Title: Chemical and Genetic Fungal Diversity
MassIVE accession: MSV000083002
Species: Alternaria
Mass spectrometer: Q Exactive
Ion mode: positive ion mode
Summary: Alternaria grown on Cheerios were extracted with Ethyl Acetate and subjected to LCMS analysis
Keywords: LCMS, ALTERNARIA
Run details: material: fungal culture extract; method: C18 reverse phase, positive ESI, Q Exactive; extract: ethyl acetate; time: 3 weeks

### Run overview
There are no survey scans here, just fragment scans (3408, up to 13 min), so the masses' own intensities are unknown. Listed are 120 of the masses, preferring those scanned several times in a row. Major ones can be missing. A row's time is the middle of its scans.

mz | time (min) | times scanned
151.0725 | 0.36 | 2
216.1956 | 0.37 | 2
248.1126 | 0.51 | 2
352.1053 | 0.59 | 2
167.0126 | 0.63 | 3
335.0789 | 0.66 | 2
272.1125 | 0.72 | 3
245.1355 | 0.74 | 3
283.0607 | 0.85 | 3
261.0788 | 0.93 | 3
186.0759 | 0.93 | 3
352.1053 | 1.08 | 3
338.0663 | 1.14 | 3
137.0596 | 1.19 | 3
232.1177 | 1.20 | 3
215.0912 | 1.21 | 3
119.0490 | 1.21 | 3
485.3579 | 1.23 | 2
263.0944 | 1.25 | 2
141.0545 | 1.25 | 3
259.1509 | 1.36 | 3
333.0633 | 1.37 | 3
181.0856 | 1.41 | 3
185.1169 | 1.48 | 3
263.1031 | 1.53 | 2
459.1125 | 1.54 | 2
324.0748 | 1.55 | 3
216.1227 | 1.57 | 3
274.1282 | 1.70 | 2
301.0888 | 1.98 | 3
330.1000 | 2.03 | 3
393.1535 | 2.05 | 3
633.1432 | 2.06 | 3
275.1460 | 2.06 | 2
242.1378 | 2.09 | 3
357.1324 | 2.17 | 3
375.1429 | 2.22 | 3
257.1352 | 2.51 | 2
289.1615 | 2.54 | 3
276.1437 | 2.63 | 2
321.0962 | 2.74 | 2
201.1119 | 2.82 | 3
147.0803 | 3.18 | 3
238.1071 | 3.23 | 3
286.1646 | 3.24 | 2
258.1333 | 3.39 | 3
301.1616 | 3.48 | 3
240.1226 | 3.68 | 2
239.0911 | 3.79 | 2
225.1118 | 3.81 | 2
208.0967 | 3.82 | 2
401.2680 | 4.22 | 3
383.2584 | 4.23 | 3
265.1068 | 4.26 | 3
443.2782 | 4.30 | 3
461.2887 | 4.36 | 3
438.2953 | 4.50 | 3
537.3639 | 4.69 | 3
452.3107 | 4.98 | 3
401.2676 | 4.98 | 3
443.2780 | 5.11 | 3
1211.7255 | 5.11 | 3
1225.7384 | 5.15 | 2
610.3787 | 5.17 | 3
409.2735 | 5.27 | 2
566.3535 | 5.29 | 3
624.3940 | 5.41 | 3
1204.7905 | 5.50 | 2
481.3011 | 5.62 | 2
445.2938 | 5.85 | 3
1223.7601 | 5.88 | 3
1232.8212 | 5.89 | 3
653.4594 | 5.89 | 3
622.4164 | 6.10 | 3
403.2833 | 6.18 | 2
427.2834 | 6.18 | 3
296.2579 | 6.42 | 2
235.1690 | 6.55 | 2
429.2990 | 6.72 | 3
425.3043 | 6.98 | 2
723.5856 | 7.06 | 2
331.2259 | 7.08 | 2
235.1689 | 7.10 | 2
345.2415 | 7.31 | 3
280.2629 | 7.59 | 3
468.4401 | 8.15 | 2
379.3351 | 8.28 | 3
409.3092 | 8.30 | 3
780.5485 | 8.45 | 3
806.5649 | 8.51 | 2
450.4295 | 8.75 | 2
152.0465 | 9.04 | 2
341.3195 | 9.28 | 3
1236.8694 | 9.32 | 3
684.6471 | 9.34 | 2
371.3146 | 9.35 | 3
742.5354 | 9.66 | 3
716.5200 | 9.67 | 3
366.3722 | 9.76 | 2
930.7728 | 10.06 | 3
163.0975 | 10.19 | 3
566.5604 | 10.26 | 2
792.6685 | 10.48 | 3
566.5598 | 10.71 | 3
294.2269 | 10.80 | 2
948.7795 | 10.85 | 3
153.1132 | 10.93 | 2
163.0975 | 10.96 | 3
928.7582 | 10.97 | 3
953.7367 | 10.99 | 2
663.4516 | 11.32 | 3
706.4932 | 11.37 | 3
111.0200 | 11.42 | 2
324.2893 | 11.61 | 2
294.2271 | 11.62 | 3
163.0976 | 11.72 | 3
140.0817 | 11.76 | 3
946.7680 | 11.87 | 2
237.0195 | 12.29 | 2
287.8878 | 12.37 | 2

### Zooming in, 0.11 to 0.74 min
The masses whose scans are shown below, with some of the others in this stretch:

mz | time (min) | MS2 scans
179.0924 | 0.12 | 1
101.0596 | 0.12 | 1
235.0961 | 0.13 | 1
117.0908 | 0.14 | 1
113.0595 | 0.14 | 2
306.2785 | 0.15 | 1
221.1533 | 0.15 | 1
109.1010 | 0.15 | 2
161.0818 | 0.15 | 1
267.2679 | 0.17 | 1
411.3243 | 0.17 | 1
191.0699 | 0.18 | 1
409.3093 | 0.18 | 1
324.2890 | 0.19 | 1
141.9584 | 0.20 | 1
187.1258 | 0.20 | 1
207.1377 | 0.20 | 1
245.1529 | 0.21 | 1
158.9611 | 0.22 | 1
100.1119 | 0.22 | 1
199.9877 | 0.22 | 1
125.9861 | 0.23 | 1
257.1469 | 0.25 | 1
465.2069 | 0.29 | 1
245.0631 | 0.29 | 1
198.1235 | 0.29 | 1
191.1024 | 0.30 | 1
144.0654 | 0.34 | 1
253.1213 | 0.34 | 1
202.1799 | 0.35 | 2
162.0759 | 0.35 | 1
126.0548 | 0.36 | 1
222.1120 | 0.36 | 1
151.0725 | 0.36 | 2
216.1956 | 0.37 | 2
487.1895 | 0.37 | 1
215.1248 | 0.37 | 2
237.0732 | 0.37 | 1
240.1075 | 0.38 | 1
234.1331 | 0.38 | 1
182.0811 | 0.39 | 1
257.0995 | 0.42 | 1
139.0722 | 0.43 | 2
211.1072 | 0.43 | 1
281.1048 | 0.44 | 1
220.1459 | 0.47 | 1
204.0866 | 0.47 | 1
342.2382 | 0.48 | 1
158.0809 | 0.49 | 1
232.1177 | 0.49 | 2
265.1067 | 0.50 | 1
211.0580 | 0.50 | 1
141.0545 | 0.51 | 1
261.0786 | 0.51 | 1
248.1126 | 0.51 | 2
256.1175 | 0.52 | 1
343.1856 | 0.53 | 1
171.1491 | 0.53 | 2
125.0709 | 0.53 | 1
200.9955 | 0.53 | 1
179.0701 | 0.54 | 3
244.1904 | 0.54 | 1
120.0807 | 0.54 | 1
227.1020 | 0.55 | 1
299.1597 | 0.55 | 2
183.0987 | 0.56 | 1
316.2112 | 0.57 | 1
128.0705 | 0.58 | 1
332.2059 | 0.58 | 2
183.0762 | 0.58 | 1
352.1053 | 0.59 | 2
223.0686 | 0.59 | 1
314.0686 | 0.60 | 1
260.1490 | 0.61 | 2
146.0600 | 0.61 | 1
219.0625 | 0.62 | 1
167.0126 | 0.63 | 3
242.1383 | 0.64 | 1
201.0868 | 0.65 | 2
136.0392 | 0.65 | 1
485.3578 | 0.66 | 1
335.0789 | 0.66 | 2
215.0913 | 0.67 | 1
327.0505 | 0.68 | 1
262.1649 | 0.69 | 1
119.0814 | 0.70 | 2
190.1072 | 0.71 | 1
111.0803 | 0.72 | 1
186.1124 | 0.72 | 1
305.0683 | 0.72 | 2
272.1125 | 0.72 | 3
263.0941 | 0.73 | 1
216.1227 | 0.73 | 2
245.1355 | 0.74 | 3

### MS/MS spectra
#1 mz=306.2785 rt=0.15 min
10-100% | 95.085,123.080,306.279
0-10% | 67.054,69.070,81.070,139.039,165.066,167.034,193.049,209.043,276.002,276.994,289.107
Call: The ion is C20H36NO+.
Peaks:
- 67.054 C5H7+
- 69.070 C5H9+
- 81.070 C6H9+
- 95.085 C7H11+
- 123.080 C8H11O+
- 306.279 C20H36NO+ precursor

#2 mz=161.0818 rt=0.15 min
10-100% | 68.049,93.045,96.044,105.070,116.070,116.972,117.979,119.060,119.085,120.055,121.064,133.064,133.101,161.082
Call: The ion is C8H9N4+.
Peaks:
- 68.049 C4H6N+ (loss of C4H3N3)
- 93.045 C5H5N2+ (loss of C3H4N2)
- 119.060 C7H7N2+ (loss of CH2N2)
- 120.055 C6H6N3+ (loss of C2H3N)
- 121.064 C6H7N3+•
- 161.082 C8H9N4+ precursor

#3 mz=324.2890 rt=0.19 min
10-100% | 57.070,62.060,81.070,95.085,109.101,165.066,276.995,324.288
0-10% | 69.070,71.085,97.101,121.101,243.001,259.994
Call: NAE 18:2, C20H37NO2, [M+H]+; N-acylethanolamine by its class-specific fragments.
Peaks:
- 57.070 C4H9+
- 62.060 C2H8NO+
- 69.070 C5H9+
- 71.085 C5H11+
- 81.070 C6H9+
- 95.085 C7H11+
- 97.101 C7H13+
- 109.101 C8H13+
- 121.101 C9H13+
- 324.288 C20H38NO2+ precursor

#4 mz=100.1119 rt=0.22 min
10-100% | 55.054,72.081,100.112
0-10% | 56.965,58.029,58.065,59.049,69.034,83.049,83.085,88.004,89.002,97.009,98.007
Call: Likely formula C6H13N ([M+H]+, ion C6H14N+).
Peaks:
- 55.054 C4H7+ (loss of C2H7N)
- 58.065 C3H8N+ (loss of C3H6)
- 72.081 C4H10N+ (loss of C2H4)
- 83.085 C6H11+ (loss of NH3)
- 100.112 C6H14N+ precursor

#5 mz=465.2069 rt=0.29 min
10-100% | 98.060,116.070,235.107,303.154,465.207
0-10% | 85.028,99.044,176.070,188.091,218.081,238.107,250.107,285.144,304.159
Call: [M+H]+ of C19H32N2O11; a weak lead is COC1=C(NC(CCC(N)=O)COC2OC(CO)C(O)C(O)C2O)CC(O)(CO)CC1=O or something close to it.
Peaks:
- 85.028 C4H5O2+
- 98.060 C5H8NO+
- 99.044 C5H7O2+
- 116.070 C5H10NO2+
- 176.070 C10H10NO2+
- 188.091 C8H14NO4+
- 218.081 C12H12NO3+
- 235.107 C12H15N2O3+
- 238.107 C12H16NO4+
- 250.107 C13H16NO4+
- 285.144 C13H21N2O5+
- 303.154 C13H23N2O6+
- 465.207 C19H33N2O11+ precursor
Chance of each structure for C19H32N2O11 [M+H]+:
- COC1=C(NC(CCC(N)=O)COC2OC(CO)C(O)C(O)C2O)CC(O)(CO)CC1=O: 26%
- COC1=C(NC(CCC(N)=O)COC2C(CO)OC(O)C(O)C2O)CC(O)(CO)CC1=O: 13%
- not listed: 61%

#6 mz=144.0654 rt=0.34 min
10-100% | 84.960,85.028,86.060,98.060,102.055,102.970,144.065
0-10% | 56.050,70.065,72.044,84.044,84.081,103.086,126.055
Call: The ion is C6H10NO3+.
Peaks:
- 56.050 C3H6N+ (loss of C3H4O3)
- 70.065 C4H8N+ (loss of C2H2O3)
- 72.044 C3H6NO+ (loss of C3H4O2)
- 84.044 C4H6NO+ (loss of C2H4O2)
- 85.028 C4H5O2+ (loss of C2H5NO)
- 86.060 C4H8NO+ (loss of C2H2O2)
- 98.060 C5H8NO+ (loss of CH2O2)
- 102.055 C4H8NO2+ (loss of C2H2O)
- 126.055 C6H8NO2+ (loss of H2O)
- 144.065 C6H10NO3+ precursor

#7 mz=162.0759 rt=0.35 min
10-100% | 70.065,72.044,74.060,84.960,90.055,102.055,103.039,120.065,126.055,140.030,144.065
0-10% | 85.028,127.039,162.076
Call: Likely formula C6H11NO4 ([M+H]+, ion C6H12NO4+).
Peaks:
- 70.065 C4H8N+ (loss of C2H4O4)
- 72.044 C3H6NO+ (loss of C3H6O3)
- 74.060 C3H8NO+ (loss of C3H4O3)
- 85.028 C4H5O2+ (loss of C2H7NO2)
- 90.055 C3H8NO2+ (loss of C3H4O2)
- 102.055 C4H8NO2+ (loss of C2H4O2)
- 103.039 C4H7O3+ (loss of C2H5NO)
- 120.065 C4H10NO3+ (loss of C2H2O)
- 126.055 C6H8NO2+ (loss of 2 H2O)
- 127.039 C6H7O3+ (loss of H2O + NH3)
- 144.065 C6H10NO3+ (loss of H2O)
- 162.076 C6H12NO4+ precursor

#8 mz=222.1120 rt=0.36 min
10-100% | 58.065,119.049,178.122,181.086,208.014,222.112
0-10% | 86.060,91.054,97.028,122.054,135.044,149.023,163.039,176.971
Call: The ion is C12H16NO3+.
Peaks:
- 58.065 C3H8N+
- 86.060 C4H8NO+
- 91.054 C7H7+
- 97.028 C5H5O2+
- 119.049 C8H7O+
- 135.044 C8H7O2+ (loss of C4H9NO)
- 149.023 C8H5O3+ (loss of C4H11N)
- 163.039 C9H7O3+ (loss of C3H9N)
- 178.122 C11H16NO+ (loss of CO2)
- 181.086 C10H13O3+ (loss of C2H3N)
- 222.112 C12H16NO3+ precursor

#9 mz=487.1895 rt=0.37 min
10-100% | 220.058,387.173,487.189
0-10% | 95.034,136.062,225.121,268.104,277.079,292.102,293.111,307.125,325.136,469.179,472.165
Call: Comes out with scan 5, and the two masses fit one molecule, C19H32N2O11, as [M+H]+ there and [M+Na]+ here. The ion is then C19H32N2NaO11+.
Peaks:
- 95.034 C2H7O4+
- 220.058 C9H11NNaO4+
- 225.121 C9H18N2NaO3+
- 277.079 C11H14N2NaO5+
- 292.102 C11H18NO8+
- 293.111 C12H18N2NaO5+
- 307.125 C13H20N2NaO5+
- 325.136 C13H22N2NaO6+
- 387.173 C15H28N2NaO8+
- 469.179 C19H30N2NaO10+ (loss of H2O)
- 472.165 C18H29N2NaO11+•
- 487.189 C19H32N2NaO11+ precursor

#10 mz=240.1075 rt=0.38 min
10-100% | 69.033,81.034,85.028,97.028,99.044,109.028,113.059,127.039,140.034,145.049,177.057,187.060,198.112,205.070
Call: Likely formula C8H14O7 ([M+NH4]+, ion C8H18NO7+).
Peaks:
- 69.033 C4H5O+
- 81.034 C5H5O+
- 85.028 C4H5O2+
- 97.028 C5H5O2+
- 99.044 C5H7O2+
- 109.028 C6H5O2+
- 113.059 C6H9O2+
- 127.039 C6H7O3+
- 145.049 C6H9O4+
- 187.060 C8H11O5+ (loss of 2 H2O + NH3)
- 205.070 C8H13O6+ (loss of H2O + NH3)

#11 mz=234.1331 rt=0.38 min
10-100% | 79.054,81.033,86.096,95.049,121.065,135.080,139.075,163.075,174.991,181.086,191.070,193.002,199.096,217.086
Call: The ion is C10H20NO5+.
Peaks:
- 79.054 C6H7+
- 81.033 C5H5O+
- 95.049 C6H7O+
- 121.065 C8H9O+
- 135.080 C9H11O+
- 139.075 C8H11O2+
- 163.075 C10H11O2+
- 181.086 C10H13O3+ (loss of 2 H2O + NH3)
- 199.096 C10H15O4+ (loss of H2O + NH3)

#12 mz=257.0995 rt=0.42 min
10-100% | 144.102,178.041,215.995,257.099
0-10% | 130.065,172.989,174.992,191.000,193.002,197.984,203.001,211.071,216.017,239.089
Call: Mass differences fit H2O to 239.089. Low-mass fragments fit 130.065 C9H8N+. Often a marker: 130.065 (indole methylene); isomers are possible. No confident formula. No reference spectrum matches.

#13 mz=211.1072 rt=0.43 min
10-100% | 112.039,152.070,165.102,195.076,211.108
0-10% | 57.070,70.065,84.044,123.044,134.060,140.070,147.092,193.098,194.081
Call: The ion is C10H15N2O3+.
Peaks:
- 57.070 C4H9+
- 70.065 C4H8N+
- 84.044 C4H6NO+
- 112.039 C5H6NO2+ (loss of C5H9NO)
- 123.044 C7H7O2+ (loss of C3H8N2O)
- 134.060 C8H8NO+ (loss of C2H7NO2)
- 140.070 C7H10NO2+ (loss of C3H5NO)
- 147.092 C9H11N2+ (loss of CH2O2 + H2O)
- 152.070 C8H10NO2+ (loss of C2H5NO)
- 165.102 C9H13N2O+ (loss of CH2O2)
- 194.081 C10H12NO3+ (loss of NH3)
- 195.076 C9H11N2O3+ (loss of CH4)
- 211.108 C10H15N2O3+ precursor

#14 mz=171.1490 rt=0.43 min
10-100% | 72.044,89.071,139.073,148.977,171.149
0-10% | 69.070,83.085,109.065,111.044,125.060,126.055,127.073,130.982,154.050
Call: Likely formula C9H18N2O ([M+H]+, ion C9H19N2O+).

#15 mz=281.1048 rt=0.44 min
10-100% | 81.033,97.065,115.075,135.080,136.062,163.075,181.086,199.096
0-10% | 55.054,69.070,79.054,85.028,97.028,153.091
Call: Low-mass fragments fit 135.080 C9H11O+, 115.075 C6H11O2+, 97.065 C6H9O+, 97.028 C5H5O2+, 85.028 C4H5O2+, 81.033 C5H5O+, 79.054 C6H7+, 69.070 C5H9+, 55.054 C4H7+. No confident formula. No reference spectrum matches.

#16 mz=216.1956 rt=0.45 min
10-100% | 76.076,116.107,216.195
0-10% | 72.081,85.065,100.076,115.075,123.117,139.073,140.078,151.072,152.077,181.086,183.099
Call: Likely formula C12H25NO2 ([M+H]+, ion C12H26NO2+).
Peaks:
- 72.081 C4H10N+
- 76.076 C3H10NO+
- 85.065 C5H9O+
- 100.076 C5H10NO+
- 115.075 C6H11O2+
- 116.107 C6H14NO+
- 123.117 C9H15+
- 216.195 C12H26NO2+ precursor

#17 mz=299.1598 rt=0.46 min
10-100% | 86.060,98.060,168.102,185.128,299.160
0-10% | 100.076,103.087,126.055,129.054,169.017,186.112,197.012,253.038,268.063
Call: Best ion formula, uncertain: C14H23N2O5+.
Peaks:
- 86.060 C4H8NO+
- 98.060 C5H8NO+
- 126.055 C6H8NO2+
- 168.102 C9H14NO2+
- 185.128 C9H17N2O2+
- 186.112 C9H16NO3+
- 299.160 C14H23N2O5+ precursor

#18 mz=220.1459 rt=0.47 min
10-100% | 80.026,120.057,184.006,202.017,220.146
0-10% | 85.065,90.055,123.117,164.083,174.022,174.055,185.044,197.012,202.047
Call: Likely formula C11H22ClNO ([M+H]+, ion C11H23ClNO+).
Peaks:
- 80.026 C2H7ClN+
- 85.065 C5H9O+
- 120.057 C5H11ClN+
- 123.117 C9H15+
- 164.083 C7H15ClNO+ (loss of C4H8)
- 220.146 C11H23ClNO+ precursor
Chance of each structure for C11H22ClNO [M+H]+:
- CC1(C)CC(O)CC(C)(C)N1CCCl (in silico): 13%
- not listed: 87%

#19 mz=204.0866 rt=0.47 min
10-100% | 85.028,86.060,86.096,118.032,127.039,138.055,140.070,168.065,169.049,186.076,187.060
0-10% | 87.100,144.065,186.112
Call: The ion is C8H14NO5+.
Peaks:
- 85.028 C4H5O2+
- 86.060 C4H8NO+
- 86.096 C5H12N+
- 127.039 C6H7O3+ (loss of C2H7NO2)
- 138.055 C7H8NO2+
- 140.070 C7H10NO2+ (loss of CH2O2 + H2O)
- 144.065 C6H10NO3+ (loss of C2H4O2)
- 168.065 C8H10NO3+ (loss of 2 H2O)
- 169.049 C8H9O4+ (loss of H2O + NH3)
- 186.076 C8H12NO4+ (loss of H2O)
- 187.060 C8H11O5+ (loss of NH3)

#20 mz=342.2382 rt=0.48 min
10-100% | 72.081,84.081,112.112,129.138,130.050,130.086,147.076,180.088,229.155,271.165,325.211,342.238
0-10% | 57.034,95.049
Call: Best ion formula, uncertain: C17H32N3O4+.
Peaks:
- 57.034 C3H5O+
- 72.081 C4H10N+
- 84.081 C5H10N+
- 95.049 C6H7O+
- 112.112 C7H14N+
- 129.138 C7H17N2+
- 130.050 C5H8NO3+
- 130.086 C6H12NO2+
- 147.076 C5H11N2O3+
- 229.155 C11H21N2O3+
- 271.165 C13H23N2O4+ (loss of C4H9N)
- 325.211 C17H29N2O4+ (loss of NH3)
- 342.238 C17H32N3O4+ precursor

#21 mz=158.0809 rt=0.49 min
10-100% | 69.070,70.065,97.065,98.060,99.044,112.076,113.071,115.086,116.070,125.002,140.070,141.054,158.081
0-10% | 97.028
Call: The ion is C7H12NO3+.
Peaks:
- 69.070 C5H9+ (loss of C2H3NO3)
- 70.065 C4H8N+ (loss of C3H4O3)
- 97.028 C5H5O2+ (loss of C2H7NO)
- 97.065 C6H9O+ (loss of CH3NO2)
- 98.060 C5H8NO+ (loss of C2H4O2)
- 99.044 C5H7O2+ (loss of C2H5NO)
- 112.076 C6H10NO+ (loss of CH2O2)
- 116.070 C5H10NO2+ (loss of C2H2O)
- 140.070 C7H10NO2+ (loss of H2O)
- 141.054 C7H9O3+ (loss of NH3)
- 158.081 C7H12NO3+ precursor

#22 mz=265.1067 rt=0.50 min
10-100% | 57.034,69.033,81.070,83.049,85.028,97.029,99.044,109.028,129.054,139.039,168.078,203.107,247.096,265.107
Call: The ion is C14H17O5+.
Peaks:
- 57.034 C3H5O+
- 69.033 C4H5O+
- 81.070 C6H9+
- 83.049 C5H7O+
- 85.028 C4H5O2+
- 97.029 C5H5O2+
- 99.044 C5H7O2+
- 109.028 C6H5O2+
- 129.054 C6H9O3+
- 139.039 C7H7O3+
- 168.078 C9H12O3+•
- 203.107 C13H15O2+ (loss of CH2O3)
- 247.096 C14H15O4+ (loss of H2O)
- 265.107 C14H17O5+ precursor

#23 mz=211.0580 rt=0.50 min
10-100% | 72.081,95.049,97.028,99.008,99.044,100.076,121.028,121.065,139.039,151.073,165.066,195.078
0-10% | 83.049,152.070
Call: Best ion formula, uncertain: C8H12NaO5+. This ion alone may not settle the call.
Peaks:
- 83.049 C5H7O+
- 95.049 C6H7O+
- 97.028 C5H5O2+
- 99.008 C4H3O3+
- 99.044 C5H7O2+
- 121.028 C7H5O2+
- 139.039 C7H7O3+

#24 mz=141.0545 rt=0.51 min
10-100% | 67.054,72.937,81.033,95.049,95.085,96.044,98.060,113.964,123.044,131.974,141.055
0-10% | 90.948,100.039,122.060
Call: Likely formula C7H8O3 ([M+H]+, ion C7H9O3+).
Peaks:
- 67.054 C5H7+ (loss of C2H2O3)
- 81.033 C5H5O+ (loss of C2H4O2)
- 95.049 C6H7O+ (loss of CH2O2)
- 123.044 C7H7O2+ (loss of H2O)
- 141.055 C7H9O3+ precursor
Chance of each structure for C7H8O3 [M+H]+:
- 3-(furan-2-yl)propanoic acid, O=C(O)CCc1ccco1: 11%
- not listed: 89%

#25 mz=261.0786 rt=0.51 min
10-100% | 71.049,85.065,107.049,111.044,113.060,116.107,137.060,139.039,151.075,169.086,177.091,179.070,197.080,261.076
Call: Low-mass fragments fit 139.039 C7H7O3+, 137.060 C8H9O2+, 113.060 C6H9O2+, 111.044 C6H7O2+, 107.049 C7H7O+, 85.065 C5H9O+, 71.049 C4H7O+. No confident formula. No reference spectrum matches.

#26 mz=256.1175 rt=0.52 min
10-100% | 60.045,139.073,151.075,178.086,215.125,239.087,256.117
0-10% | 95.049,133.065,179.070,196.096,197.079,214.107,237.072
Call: The ion is C12H18NO5+.
Peaks:
- 60.045 C2H6NO+
- 95.049 C6H7O+
- 133.065 C9H9O+
- 151.075 C9H11O2+
- 178.086 C10H12NO2+ (loss of C2H6O3)
- 179.070 C10H11O3+ (loss of C2H7NO2)
- 196.096 C10H14NO3+ (loss of C2H4O2)
- 214.107 C10H16NO4+ (loss of C2H2O)
- 256.117 C12H18NO5+ precursor

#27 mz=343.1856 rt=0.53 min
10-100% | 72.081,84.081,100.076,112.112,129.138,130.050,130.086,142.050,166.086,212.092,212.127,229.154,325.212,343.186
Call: Likely formula C16H26N2O6 ([M+H]+, ion C16H27N2O6+).
Peaks:
- 72.081 C4H10N+
- 84.081 C5H10N+
- 100.076 C5H10NO+
- 112.112 C7H14N+
- 129.138 C7H17N2+
- 130.050 C5H8NO3+
- 130.086 C6H12NO2+
- 142.050 C6H8NO3+
- 166.086 C9H12NO2+
- 212.092 C10H14NO4+
- 212.127 C11H18NO3+
- 229.154 C11H21N2O3+
- 343.186 C16H27N2O6+ precursor

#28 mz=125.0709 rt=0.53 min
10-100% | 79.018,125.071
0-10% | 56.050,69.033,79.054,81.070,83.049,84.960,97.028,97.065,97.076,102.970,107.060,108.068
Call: Likely formula C6H8N2O ([M+H]+, ion C6H9N2O+).
Peaks:
- 56.050 C3H6N+ (loss of C3H3NO)
- 69.033 C4H5O+ (loss of C2H4N2)
- 79.018 C5H3O+ (loss of CH6N2)
- 83.049 C5H7O+ (loss of CH2N2)
- 97.076 C5H9N2+ (loss of CO)
- 107.060 C6H7N2+ (loss of H2O)
- 108.068 C6H8N2+•
- 125.071 C6H9N2O+ precursor

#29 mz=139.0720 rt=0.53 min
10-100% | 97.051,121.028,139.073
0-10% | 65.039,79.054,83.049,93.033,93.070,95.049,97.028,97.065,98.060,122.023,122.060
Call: The ion is C4H7N6+. This scan alone may not settle the call.

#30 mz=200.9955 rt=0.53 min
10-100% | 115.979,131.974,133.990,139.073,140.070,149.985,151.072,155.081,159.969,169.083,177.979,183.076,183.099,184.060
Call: Probably not a sample metabolite as such: iron adduct ion, FeC5H9N2O3+.

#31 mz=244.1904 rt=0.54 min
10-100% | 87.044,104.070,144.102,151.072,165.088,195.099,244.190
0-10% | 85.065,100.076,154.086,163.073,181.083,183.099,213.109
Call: Likely formula C13H25NO3 ([M+H]+, ion C13H26NO3+).

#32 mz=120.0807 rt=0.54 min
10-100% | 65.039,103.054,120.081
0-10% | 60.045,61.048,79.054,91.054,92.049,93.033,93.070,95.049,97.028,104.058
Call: The ion is C8H10N+.
Peaks:
- 65.039 C5H5+ (loss of C3H5N)
- 79.054 C6H7+ (loss of C2H3N)
- 91.054 C7H7+ (loss of CH3N)
- 92.049 C6H6N+ (loss of C2H4)
- 93.070 C7H9+ (loss of HCN)
- 103.054 C8H7+ (loss of NH3)
- 120.081 C8H10N+ precursor

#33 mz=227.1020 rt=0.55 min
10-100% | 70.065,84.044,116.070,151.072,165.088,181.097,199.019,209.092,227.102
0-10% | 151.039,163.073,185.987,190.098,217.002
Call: Likely formula C10H14N2O4 ([M+H]+, ion C10H15N2O4+).
Peaks:
- 70.065 C4H8N+
- 84.044 C4H6NO+
- 116.070 C5H10NO2+
- 151.039 C8H7O3+ (loss of C2H8N2O)
- 181.097 C9H13N2O2+ (loss of CH2O2)
- 209.092 C10H13N2O3+ (loss of H2O)
- 227.102 C10H15N2O4+ precursor
Chance of each structure for C10H14N2O4 [M+H]+:
- PyroGlu-Pro, O=C1CCC(C(=O)N2CCCC2C(=O)O)N1: 10%
- Cyclo(Pro-Glu), O=C(O)CCC1NC(=O)C2CCCN2C1=O: 4%
- not listed: 86%

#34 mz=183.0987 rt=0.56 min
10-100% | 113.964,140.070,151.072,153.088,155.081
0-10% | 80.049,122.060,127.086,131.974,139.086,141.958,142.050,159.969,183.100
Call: Best ion formula, uncertain: C6H11N6O+. May be an in-source fragment.

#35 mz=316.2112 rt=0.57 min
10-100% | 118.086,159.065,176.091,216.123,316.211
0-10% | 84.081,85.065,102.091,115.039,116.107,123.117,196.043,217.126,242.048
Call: [M+H]+ of C16H29NO5; best candidate, uncertain: COC(=O)CCC(=O)OCCN1C(C)(C)CC(O)CC1(C)C.
Peaks:
- 85.065 C5H9O+
- 102.091 C5H12NO+
- 115.039 C5H7O3+
- 116.107 C6H14NO+
- 118.086 C5H12NO2+
- 123.117 C9H15+
- 159.065 C7H11O4+
- 176.091 C7H14NO4+
- 216.123 C10H18NO4+
- 316.211 C16H30NO5+ precursor
Chance of each structure for C16H29NO5 [M+H]+:
- COC(=O)CCC(=O)OCCN1C(C)(C)CC(O)CC1(C)C: 63%
- C=C(CC(=O)OC)OOCCN1C(C)(C)CC(O)CC1(C)C: 6%
- COC(=O)CCC(=O)OCCN1C(C)(C)CCC(O)C1(C)C: 3%
- not listed: 28%

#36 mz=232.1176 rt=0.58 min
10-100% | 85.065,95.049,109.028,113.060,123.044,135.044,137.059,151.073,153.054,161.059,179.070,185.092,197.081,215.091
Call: Likely formula C10H14O5 ([M+NH4]+, ion C10H18NO5+).
Peaks:
- 85.065 C5H9O+
- 95.049 C6H7O+
- 109.028 C6H5O2+
- 113.060 C6H9O2+
- 123.044 C7H7O2+
- 135.044 C8H7O2+
- 137.059 C8H9O2+
- 153.054 C8H9O3+
- 161.059 C10H9O2+
- 179.070 C10H11O3+ (loss of 2 H2O + NH3)
- 197.081 C10H13O4+ (loss of H2O + NH3)
- 215.091 C10H15O5+ (loss of NH3)

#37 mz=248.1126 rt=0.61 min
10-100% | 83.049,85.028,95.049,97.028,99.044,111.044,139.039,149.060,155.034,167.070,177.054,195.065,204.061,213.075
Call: Likely formula C10H14O6 ([M+NH4]+, ion C10H18NO6+).
Peaks:
- 83.049 C5H7O+
- 85.028 C4H5O2+
- 95.049 C6H7O+
- 97.028 C5H5O2+
- 99.044 C5H7O2+
- 111.044 C6H7O2+
- 139.039 C7H7O3+
- 149.060 C9H9O2+
- 155.034 C7H7O4+
- 167.070 C9H11O3+
- 177.054 C10H9O3+
- 195.065 C10H11O4+ (loss of 2 H2O + NH3)
- 213.075 C10H13O5+ (loss of H2O + NH3)

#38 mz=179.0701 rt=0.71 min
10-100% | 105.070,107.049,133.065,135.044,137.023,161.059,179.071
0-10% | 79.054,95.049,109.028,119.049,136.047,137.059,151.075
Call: Level 3: related to the [M+H-H2O]+ ion of Caffeic acid, O=C(O)C=Cc1ccc(O)c(O)c1, with +CH4 (+16.0313 Da). Ion formula C10H11O3+. The link is tentative.
Peaks:
- 79.054 C6H7+
- 95.049 C6H7O+ (loss of C4H4O2)
- 105.070 C8H9+ (loss of C2H2O3)
- 107.049 C7H7O+ (loss of C3H4O2)
- 133.065 C9H9O+ (loss of CH2O2)
- 135.044 C8H7O2+ (loss of C2H4O)
- 151.075 C9H11O2+ (loss of CO)
- 161.059 C10H9O2+ (loss of H2O)
- 179.071 C10H11O3+ precursor

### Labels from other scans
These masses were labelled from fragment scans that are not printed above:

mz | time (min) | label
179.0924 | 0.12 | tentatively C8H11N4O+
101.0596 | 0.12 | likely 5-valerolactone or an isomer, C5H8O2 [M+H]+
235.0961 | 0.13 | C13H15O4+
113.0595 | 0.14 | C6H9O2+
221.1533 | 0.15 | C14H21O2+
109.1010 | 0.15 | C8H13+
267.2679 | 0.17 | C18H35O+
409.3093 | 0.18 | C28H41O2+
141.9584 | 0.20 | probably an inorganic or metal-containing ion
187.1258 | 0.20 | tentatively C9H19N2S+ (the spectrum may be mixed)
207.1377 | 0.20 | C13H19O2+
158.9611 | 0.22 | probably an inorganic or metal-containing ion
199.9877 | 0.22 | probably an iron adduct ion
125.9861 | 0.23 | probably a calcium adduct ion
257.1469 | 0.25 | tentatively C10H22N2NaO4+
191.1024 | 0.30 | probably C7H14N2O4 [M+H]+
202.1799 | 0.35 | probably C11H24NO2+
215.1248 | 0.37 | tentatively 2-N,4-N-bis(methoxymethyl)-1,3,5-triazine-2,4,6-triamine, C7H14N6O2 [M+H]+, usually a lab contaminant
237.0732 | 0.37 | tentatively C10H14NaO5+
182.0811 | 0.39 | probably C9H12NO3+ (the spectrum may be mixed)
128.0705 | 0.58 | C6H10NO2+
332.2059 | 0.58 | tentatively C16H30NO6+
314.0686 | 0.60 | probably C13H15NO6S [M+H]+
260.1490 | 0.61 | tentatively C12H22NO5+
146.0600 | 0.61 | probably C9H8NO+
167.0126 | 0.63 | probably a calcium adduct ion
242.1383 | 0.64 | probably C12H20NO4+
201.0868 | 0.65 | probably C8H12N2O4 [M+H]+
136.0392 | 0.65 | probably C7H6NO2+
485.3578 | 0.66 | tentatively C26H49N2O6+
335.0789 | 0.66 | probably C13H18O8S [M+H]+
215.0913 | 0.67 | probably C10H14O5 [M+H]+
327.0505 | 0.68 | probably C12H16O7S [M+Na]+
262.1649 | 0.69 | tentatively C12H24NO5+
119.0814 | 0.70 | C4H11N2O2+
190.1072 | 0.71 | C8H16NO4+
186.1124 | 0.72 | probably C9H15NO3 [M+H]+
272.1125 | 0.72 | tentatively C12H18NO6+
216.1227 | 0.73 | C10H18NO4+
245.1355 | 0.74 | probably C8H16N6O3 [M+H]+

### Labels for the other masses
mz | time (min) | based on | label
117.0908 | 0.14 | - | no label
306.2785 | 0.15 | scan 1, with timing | probably [M+H-H2O]+ of the molecule that gives 324.2890 (NAE 18:2)
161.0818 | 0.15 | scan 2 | C8H9N4+
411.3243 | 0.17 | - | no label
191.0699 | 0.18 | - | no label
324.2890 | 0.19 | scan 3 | NAE 18:2, C20H37NO2 [M+H]+
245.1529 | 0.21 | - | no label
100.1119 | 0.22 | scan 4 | probably C6H13N [M+H]+
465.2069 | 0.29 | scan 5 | tentatively COC1=C(NC(CCC(N)=O)COC2OC(CO)C(O)C(O)C2O)CC(O)(CO)CC1=O or an isomer, C19H32N2O11 [M+H]+
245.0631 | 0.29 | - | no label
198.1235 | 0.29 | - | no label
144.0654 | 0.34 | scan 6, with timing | probably [M+H-H2O]+ of the molecule that gives 162.0759 (C6H11NO4)
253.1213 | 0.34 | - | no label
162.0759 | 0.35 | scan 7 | probably C6H11NO4 [M+H]+
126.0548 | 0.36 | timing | probably [M+H-2H2O]+ of the molecule that gives 162.0759 (C6H11NO4)
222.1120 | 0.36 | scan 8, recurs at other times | C12H16NO3+ (perhaps background, or a peak's tail)
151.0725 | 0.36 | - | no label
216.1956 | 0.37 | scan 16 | probably C12H25NO2 [M+H]+
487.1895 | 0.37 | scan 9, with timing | probably [M+Na]+ of the molecule that gives 465.2069 (C19H32N2O11)
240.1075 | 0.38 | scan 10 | probably C8H14O7 [M+NH4]+
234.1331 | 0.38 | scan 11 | C10H20NO5+
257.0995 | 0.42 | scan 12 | no label
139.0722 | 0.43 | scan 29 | probably C4H7N6+
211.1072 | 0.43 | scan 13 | C10H15N2O3+
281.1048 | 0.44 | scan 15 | no label
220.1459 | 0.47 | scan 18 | probably C11H22ClNO [M+H]+
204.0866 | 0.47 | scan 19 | C8H14NO5+
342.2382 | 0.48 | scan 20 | tentatively C17H32N3O4+
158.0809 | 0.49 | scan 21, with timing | probably [M+NH4]+ of the molecule that gives 141.0545 (C7H8O3)
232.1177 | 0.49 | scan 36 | probably C10H14O5 [M+NH4]+
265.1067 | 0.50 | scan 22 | C14H17O5+
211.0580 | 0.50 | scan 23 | tentatively C8H12NaO5+
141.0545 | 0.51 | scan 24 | probably C7H8O3 [M+H]+
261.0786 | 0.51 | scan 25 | no label
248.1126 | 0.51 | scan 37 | probably C10H14O6 [M+NH4]+
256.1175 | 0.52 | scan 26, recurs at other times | C12H18NO5+ (perhaps background, or a peak's tail)
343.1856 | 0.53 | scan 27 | probably C16H26N2O6 [M+H]+
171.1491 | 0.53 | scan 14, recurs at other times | probably C9H18N2O [M+H]+ (perhaps background, or a peak's tail)
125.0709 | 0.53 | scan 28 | probably C6H8N2O [M+H]+
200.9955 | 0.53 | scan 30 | probably an iron adduct ion
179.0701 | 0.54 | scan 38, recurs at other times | C10H11O3+ (perhaps background, or a peak's tail)
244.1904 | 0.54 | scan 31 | probably C13H25NO3 [M+H]+
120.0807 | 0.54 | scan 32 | C8H10N+
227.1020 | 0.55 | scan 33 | probably C10H14N2O4 [M+H]+
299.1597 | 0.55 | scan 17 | tentatively C14H23N2O5+
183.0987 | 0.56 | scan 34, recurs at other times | tentatively C6H11N6O+ (perhaps background, or a peak's tail)
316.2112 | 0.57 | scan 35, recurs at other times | tentatively COC(=O)CCC(=O)OCCN1C(C)(C)CC(O)CC1(C)C, C16H29NO5 [M+H]+, usually a lab contaminant (perhaps background, or a peak's tail)
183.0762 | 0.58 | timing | probably [M+H-H2O]+ of the molecule that gives 201.0868 (C8H12N2O4)
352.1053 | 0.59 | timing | probably [M+NH4]+ of the molecule that gives 335.0789 (C13H18O8S)
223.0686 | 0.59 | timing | probably [M+Na]+ of the molecule that gives 201.0868 (C8H12N2O4)
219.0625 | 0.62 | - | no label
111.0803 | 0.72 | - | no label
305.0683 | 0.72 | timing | probably [M+H]+ of the molecule that gives 327.0505 (C12H16O7S)
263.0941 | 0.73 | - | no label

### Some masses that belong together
- At 0.19 min, 2 masses probably come from one molecule, NAE 18:2 (C20H37NO2): 324.2890 [M+H]+ and 306.2785 [M+H-H2O]+.
- At 0.29 min, 2 masses probably come from one molecule, tentatively COC1=C(NC(CCC(N)=O)COC2OC(CO)C(O)C(O)C2O)CC(O)(CO)CC1=O or an isomer (C19H32N2O11): 465.2069 [M+H]+ and 487.1895 [M+Na]+.
- At 0.35 min, 3 masses probably come from one molecule, C6H11NO4: 162.0759 [M+H]+, 144.0654 [M+H-H2O]+ and 126.0548 [M+H-2H2O]+.
- At 0.51 min, 2 masses probably come from one molecule, C7H8O3: 141.0545 [M+H]+ and 158.0809 [M+NH4]+.
- At 0.65 min, 3 masses probably come from one molecule, C8H12N2O4: 201.0868 [M+H]+, 223.0686 [M+Na]+ and 183.0762 [M+H-H2O]+.
- At 0.66 min, 2 masses probably come from one molecule, C13H18O8S: 335.0789 [M+H]+ and 352.1053 [M+NH4]+.
- At 0.68 min, 2 masses probably come from one molecule, C12H16O7S: 327.0505 [M+Na]+ and 305.0683 [M+H]+.